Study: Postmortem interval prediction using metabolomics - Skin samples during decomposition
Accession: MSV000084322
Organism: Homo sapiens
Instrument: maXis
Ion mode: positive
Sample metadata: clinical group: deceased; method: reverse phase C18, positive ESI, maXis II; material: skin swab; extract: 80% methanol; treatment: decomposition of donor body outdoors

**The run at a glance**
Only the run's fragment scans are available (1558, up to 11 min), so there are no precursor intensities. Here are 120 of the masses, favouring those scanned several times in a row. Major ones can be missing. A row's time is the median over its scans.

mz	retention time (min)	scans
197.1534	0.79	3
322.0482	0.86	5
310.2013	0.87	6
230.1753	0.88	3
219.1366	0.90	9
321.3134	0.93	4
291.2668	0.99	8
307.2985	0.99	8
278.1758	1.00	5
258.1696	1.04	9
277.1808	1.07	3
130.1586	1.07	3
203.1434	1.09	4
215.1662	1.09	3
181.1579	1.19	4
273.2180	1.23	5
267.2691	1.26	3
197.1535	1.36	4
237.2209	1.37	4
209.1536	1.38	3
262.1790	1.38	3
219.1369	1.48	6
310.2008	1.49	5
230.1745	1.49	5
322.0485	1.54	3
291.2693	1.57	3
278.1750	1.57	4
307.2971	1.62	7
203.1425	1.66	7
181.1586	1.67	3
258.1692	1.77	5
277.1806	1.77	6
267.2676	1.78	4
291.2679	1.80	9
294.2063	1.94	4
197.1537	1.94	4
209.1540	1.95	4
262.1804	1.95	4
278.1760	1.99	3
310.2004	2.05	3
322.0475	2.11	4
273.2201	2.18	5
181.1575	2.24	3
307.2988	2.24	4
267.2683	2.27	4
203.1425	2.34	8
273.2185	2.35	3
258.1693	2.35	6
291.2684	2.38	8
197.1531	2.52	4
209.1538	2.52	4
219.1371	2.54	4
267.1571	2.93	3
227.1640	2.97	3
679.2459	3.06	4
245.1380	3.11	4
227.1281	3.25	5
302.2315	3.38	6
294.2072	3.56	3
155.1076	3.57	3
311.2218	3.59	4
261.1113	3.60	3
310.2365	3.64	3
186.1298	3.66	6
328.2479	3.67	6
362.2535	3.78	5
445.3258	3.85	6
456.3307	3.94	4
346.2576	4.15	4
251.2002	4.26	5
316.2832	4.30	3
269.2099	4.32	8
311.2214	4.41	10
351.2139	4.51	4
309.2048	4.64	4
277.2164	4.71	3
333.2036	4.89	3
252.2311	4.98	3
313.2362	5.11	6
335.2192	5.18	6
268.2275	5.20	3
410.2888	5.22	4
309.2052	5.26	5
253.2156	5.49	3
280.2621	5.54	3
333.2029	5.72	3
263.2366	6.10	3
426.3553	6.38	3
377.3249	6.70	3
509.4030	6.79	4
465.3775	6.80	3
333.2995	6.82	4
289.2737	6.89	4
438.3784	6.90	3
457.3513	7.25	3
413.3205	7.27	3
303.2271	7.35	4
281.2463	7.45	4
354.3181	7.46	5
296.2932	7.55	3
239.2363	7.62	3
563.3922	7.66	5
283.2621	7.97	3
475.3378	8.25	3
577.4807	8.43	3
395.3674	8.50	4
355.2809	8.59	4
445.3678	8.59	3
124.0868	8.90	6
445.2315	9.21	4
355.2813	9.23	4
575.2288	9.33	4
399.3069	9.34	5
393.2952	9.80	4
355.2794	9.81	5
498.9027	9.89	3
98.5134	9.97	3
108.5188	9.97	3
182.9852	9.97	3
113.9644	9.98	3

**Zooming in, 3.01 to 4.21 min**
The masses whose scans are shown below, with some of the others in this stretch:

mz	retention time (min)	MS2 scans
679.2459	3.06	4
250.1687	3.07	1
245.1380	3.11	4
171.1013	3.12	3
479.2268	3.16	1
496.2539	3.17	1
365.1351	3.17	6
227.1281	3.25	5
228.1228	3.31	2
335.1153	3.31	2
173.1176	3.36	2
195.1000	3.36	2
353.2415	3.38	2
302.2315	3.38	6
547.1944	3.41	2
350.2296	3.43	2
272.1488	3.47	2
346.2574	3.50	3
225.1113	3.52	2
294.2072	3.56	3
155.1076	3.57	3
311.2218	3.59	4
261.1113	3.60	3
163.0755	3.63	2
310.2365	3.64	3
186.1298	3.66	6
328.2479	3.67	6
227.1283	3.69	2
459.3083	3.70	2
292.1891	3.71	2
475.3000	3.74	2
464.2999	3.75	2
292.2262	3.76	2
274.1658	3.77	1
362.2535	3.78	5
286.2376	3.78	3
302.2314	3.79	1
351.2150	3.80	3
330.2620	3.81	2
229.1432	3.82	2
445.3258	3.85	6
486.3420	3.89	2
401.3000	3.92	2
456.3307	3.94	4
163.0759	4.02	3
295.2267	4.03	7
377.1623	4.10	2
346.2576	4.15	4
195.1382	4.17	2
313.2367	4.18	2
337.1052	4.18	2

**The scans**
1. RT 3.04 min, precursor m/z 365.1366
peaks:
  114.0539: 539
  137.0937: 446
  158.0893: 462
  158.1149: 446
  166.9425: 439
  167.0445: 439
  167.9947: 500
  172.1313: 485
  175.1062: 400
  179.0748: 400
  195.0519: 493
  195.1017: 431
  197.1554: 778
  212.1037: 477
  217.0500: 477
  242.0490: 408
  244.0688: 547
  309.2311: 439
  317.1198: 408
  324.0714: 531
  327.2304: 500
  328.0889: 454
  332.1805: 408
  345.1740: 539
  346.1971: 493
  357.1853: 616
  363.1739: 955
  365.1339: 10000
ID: Composition C20H22NaO5+; not identified further. This ion alone may not settle the call.

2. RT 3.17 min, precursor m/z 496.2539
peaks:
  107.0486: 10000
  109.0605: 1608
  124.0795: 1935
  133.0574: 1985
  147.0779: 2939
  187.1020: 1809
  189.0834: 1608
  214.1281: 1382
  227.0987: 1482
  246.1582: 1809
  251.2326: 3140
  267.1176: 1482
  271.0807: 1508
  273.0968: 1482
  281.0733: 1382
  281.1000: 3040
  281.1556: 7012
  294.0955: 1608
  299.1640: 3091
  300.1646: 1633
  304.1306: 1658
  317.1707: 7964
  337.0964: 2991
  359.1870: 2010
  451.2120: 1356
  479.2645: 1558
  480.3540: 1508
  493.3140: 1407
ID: Best ion formula, uncertain: C25H38NO9+. This ion alone may not settle the call.

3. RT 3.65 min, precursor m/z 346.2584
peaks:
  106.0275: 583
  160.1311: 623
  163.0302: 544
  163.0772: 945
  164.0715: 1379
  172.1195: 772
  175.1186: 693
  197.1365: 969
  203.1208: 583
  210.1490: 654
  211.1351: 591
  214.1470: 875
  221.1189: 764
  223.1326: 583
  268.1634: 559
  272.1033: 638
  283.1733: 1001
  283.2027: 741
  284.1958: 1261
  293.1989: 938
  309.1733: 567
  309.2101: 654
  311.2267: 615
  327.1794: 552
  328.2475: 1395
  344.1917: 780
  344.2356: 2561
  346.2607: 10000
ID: Best ion formula, uncertain: C18H36NO5+. The call may need more than this one scan.

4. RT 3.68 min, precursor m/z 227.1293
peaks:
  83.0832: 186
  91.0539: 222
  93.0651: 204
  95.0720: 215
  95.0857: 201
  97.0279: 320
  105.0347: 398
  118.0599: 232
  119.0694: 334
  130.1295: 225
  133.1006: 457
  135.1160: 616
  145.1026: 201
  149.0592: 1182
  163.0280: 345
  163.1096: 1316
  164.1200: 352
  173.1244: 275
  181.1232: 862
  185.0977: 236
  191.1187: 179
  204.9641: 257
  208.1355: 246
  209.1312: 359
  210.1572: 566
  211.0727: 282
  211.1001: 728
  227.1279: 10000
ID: Composition C12H19O4+; not identified further. This scan alone may not settle the call.

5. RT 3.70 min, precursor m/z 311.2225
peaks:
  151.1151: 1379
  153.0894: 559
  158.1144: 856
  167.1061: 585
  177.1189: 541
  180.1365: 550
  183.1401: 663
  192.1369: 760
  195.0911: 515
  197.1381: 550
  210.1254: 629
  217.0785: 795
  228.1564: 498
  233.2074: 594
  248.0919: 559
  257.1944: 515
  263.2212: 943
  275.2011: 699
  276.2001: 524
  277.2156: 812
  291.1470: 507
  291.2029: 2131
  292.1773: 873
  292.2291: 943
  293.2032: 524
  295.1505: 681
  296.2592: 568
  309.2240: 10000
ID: Best ion formula, uncertain: C18H31O4+. This scan alone may not settle the call. Much of the strong signal is not assigned to this ion.

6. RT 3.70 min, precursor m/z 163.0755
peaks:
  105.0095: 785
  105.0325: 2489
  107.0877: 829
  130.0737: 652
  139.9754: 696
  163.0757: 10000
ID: C10H11O2+; most likely C10H10O2 as [M+H]+. No structure assigned.

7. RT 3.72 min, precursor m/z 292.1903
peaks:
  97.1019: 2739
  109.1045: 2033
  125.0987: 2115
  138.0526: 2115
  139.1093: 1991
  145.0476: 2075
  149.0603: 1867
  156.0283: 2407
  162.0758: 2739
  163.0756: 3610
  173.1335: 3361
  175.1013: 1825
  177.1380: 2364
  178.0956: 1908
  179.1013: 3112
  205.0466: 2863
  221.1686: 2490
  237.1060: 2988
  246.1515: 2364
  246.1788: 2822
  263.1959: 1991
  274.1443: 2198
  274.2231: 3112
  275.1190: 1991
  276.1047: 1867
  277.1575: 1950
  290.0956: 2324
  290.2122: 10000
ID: Best ion formula, uncertain: C17H26NO3+. Much of the strong signal is not assigned to this ion.

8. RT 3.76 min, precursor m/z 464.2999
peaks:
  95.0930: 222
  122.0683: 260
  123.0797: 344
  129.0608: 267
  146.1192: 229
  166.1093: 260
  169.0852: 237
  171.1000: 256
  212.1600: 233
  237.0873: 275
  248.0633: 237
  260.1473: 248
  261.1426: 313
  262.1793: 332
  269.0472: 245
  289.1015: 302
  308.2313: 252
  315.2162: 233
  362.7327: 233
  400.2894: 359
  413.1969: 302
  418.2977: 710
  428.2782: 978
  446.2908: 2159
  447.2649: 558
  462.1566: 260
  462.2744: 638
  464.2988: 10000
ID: Best ion formula, uncertain: C26H42NO6+.
Ranked candidates for C26H41NO6 [M+H]+: 7-oxo-glycodeoxycholate, CC(CCC(=O)NCC(=O)O)C1CCC2C3C(=O)CC4CC(O)CCC4(C)C3CC(O)C12C: 0.18 | none of these: 0.82
Peak formulas, by exact mass: 123.0797 = C8H11O+ | 146.1192 = C7H16NO2+ | 166.1093 = C6H16NO4+ | 169.0852 = C9H13O3+ | 171.1000 = C9H15O3+ | 260.1473 = C12H22NO5+ | 262.1793 = C16H24NO2+ | 315.2162 = C17H31O5+ (C9H11NO lost) | 400.2894 = C25H38NO3+ (CH2O2 + H2O lost) | 418.2977 = C25H40NO4+ (CH2O2 lost) | 428.2782 = C26H38NO4+ (2 H2O lost) | 446.2908 = C26H40NO5+ (H2O lost) | 464.2988 = C26H42NO6+ (precursor)

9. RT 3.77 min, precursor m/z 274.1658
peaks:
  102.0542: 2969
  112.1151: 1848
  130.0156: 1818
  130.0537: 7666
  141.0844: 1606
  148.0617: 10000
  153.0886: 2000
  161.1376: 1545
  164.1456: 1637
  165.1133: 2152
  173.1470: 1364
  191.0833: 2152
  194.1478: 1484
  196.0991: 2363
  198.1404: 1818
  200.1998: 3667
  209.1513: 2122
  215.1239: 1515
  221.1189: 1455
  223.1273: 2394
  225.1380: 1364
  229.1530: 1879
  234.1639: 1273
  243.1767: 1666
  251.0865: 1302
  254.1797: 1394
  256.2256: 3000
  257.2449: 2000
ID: Mass differences fit C6H10O5 to 112.1151. Fragments with one fitting formula: 102.0542 C4H8NO2+.

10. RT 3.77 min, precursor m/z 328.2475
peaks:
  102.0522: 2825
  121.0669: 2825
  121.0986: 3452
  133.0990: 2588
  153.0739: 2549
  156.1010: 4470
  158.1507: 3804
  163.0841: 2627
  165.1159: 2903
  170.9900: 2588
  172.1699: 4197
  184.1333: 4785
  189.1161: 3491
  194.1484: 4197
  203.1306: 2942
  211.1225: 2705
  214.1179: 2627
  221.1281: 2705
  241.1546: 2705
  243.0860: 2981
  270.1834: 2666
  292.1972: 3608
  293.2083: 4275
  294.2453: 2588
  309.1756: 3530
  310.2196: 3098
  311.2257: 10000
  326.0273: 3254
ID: Best ion formula, uncertain: C18H34NO4+. This scan alone may not settle the call.

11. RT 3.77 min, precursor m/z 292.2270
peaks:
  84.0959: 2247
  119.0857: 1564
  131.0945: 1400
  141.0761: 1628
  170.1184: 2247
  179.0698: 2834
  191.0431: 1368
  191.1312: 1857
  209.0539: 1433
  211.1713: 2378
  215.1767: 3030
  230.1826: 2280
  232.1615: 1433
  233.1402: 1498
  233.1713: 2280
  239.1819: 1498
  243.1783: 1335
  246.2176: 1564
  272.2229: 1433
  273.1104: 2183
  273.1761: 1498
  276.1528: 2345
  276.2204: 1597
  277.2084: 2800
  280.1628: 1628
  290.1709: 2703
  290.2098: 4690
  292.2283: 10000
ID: Best ion formula, uncertain: C18H30NO2+.

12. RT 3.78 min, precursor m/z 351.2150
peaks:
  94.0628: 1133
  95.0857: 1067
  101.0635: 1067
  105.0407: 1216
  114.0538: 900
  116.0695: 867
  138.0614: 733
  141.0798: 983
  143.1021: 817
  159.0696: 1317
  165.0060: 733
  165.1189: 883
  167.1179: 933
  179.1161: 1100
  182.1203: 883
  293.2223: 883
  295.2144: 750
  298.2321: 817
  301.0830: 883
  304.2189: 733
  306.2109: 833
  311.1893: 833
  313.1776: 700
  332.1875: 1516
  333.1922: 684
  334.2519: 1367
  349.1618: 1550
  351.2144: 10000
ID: Best ion formula, uncertain: C18H32NaO5+. This scan alone may not settle the call.

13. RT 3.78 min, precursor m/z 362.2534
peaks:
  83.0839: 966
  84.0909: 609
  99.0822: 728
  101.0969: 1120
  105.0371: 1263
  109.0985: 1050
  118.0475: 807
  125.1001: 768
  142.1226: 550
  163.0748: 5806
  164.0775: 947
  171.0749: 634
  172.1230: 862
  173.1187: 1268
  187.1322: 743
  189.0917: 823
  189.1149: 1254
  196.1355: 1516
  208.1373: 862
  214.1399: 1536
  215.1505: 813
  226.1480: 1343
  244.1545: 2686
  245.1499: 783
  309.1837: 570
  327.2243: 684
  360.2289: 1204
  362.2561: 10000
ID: Fragments with one fitting formula: 99.0822 C6H11O+, 83.0839 C6H11+.

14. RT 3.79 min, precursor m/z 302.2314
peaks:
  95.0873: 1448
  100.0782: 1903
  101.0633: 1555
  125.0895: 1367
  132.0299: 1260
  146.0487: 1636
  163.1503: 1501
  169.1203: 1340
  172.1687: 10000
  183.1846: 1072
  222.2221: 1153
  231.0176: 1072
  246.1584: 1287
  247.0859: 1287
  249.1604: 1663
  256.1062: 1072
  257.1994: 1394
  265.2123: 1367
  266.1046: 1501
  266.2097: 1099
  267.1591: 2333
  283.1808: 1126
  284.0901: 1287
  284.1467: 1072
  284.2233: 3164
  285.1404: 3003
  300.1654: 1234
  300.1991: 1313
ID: Best ion formula, uncertain: C16H32NO4+. Much of the strong signal is not assigned to this ion.

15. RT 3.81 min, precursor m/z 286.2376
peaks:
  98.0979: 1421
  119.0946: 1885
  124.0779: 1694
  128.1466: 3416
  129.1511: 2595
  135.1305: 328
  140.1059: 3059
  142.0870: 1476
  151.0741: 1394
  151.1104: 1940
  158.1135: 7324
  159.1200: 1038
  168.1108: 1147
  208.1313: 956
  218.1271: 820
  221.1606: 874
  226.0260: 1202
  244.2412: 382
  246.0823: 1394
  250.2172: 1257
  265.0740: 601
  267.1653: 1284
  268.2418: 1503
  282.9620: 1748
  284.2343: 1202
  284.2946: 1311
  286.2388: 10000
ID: Best ion formula, uncertain: C16H32NO3+. This scan alone may not settle the call.

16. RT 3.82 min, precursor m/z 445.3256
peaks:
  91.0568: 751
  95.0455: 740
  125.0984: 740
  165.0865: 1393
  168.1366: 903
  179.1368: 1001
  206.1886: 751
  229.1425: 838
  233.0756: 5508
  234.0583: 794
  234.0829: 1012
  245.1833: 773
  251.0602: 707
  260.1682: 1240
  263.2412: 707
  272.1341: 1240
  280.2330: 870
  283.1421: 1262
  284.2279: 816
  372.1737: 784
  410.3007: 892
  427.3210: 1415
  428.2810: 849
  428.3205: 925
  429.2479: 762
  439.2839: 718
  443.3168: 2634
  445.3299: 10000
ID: Unknown.

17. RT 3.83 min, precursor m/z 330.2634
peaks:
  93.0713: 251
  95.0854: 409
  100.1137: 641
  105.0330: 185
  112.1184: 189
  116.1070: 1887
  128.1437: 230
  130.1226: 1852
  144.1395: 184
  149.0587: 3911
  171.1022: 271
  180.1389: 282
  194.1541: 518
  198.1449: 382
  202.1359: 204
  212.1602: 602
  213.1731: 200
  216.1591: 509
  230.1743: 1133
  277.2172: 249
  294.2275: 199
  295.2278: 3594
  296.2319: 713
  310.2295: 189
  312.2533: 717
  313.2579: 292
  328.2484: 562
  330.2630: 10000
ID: Best ion formula, uncertain: C18H36NO4+. This scan alone may not settle the call.
Peak formulas, by exact mass: 93.0713 = C7H9+ | 95.0854 = C7H11+ | 100.1137 = C6H14N+ | 105.0330 = C7H5O+ | 116.1070 = C6H14NO+ | 128.1437 = C8H18N+ | 130.1226 = C7H16NO+ | 144.1395 = C8H18NO+ (C10H18O3 lost) | 149.0587 = C9H9O2+ | 171.1022 = C9H15O3+ (C9H21NO lost) | 180.1389 = C11H18NO+ | 216.1591 = C11H22NO3+ (C7H14O lost) | 230.1743 = C12H24NO3+ (C6H12O lost) | 277.2172 = C18H29O2+ (2 H2O + NH3 lost) | 295.2278 = C18H31O3+ (H2O + NH3 lost) | 312.2533 = C18H34NO3+ (H2O lost) | 330.2630 = C18H36NO4+ (precursor)

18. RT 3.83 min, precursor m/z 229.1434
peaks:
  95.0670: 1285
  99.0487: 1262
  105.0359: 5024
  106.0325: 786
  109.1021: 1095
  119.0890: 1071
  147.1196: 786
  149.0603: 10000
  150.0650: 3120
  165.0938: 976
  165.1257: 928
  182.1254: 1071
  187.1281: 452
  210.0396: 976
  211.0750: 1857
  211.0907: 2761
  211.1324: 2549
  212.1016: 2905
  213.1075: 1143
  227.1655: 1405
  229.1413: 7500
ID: Best ion formula, uncertain: C12H21O4+. This scan alone may not settle the call. Much of the strong signal is not assigned to this ion.

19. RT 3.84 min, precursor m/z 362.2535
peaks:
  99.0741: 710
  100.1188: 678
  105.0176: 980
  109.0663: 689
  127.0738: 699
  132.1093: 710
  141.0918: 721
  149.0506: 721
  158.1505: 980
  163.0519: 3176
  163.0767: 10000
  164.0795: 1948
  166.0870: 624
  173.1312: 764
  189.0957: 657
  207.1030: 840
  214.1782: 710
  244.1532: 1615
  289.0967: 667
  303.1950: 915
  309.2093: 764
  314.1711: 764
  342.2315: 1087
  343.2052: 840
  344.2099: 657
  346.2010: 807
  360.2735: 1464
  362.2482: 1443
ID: Fragments with one fitting formula: 109.0663 C7H9O+, 105.0176 C3H5O4+.

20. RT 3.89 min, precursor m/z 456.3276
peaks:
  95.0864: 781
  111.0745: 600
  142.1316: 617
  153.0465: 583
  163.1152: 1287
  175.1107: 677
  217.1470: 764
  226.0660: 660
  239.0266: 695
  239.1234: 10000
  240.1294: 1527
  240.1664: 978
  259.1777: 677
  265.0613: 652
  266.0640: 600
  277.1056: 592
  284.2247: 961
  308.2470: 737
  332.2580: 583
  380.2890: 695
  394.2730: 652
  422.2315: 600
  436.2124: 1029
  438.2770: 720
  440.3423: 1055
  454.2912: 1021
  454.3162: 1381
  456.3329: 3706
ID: Fragments with one fitting formula: 95.0864 C7H11+.

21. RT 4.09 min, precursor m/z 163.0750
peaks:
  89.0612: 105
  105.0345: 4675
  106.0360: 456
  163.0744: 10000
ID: Composition C10H11O2+; not identified further. May be an in-source fragment.
Peak formulas, by exact mass: 105.0345 = C7H5O+ (C3H6O lost) | 163.0744 = C10H11O2+ (precursor)

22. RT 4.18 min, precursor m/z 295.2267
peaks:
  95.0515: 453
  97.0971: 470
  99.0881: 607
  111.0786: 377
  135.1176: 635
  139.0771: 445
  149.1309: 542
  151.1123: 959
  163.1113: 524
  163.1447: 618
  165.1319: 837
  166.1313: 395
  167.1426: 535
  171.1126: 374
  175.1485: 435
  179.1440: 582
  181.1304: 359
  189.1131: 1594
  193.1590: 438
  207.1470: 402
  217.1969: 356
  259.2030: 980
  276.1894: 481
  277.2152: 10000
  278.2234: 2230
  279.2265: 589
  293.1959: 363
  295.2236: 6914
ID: Composition C18H31O3+; not identified further.
Peak formulas, by exact mass: 135.1176 = C10H15+ (C8H16O3 lost) | 139.0771 = C8H11O2+ (C10H20O lost) | 149.1309 = C11H17+ (C7H14O3 lost) | 151.1123 = C10H15O+ (C8H16O2 lost) | 163.1113 = C11H15O+ (C7H16O2 lost) | 167.1426 = C11H19O+ (C7H12O2 lost) | 175.1485 = C13H19+ (C5H12O3 lost) | 179.1440 = C12H19O+ (C6H12O2 lost) | 193.1590 = C13H21O+ (C5H10O2 lost) | 259.2030 = C18H27O+ (2 H2O lost) | 277.2152 = C18H29O2+ (H2O lost) | 295.2236 = C18H31O3+ (precursor)

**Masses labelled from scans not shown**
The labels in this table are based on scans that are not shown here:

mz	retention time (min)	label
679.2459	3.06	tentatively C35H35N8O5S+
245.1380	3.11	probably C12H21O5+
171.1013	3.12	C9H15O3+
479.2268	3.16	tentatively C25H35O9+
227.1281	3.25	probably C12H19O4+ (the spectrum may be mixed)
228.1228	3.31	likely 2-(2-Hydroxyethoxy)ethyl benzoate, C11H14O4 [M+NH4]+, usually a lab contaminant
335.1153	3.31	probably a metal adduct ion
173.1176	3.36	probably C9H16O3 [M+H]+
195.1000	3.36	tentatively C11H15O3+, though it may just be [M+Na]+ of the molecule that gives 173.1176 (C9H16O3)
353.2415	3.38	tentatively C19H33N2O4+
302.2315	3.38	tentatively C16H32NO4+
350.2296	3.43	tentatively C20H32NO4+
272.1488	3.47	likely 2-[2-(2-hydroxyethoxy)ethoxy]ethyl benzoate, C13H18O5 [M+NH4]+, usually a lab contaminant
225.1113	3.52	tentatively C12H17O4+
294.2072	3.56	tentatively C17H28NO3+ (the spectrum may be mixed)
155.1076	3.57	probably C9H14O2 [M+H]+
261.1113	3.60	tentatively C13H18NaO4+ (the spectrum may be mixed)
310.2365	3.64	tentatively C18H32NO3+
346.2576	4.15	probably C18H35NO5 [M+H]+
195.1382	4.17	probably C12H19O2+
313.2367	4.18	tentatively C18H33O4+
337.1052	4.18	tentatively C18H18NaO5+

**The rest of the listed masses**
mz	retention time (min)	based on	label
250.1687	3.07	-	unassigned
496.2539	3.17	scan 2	tentatively C25H38NO9+
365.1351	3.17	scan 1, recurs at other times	probably C20H22NaO5+ (perhaps background, or a peak's tail)
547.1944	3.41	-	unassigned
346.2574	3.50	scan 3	tentatively C18H36NO5+
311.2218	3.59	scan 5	tentatively C18H31O4+ (the spectrum may be mixed)
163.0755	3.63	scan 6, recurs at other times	probably C10H10O2 [M+H]+ (perhaps background, or a peak's tail)
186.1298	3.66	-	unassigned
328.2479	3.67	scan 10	tentatively C18H34NO4+
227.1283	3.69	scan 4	probably C12H19O4+
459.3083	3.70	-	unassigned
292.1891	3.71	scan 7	tentatively C17H26NO3+ (the spectrum may be mixed)
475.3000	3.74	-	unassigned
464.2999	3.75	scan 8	tentatively C26H42NO6+
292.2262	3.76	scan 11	tentatively C18H30NO2+
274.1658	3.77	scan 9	unassigned
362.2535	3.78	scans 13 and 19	unassigned
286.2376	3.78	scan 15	tentatively C16H32NO3+
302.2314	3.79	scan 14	tentatively C16H32NO4+ (the spectrum may be mixed)
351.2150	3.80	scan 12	tentatively C18H32NaO5+
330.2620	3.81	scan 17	tentatively C18H36NO4+
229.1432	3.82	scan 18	tentatively C12H21O4+ (the spectrum may be mixed)
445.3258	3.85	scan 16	unassigned
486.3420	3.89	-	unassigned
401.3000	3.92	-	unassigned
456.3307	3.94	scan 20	unassigned
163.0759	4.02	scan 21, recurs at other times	C10H11O2+ (perhaps background, or a peak's tail)
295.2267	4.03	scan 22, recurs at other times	C18H31O3+ (perhaps background, or a peak's tail)
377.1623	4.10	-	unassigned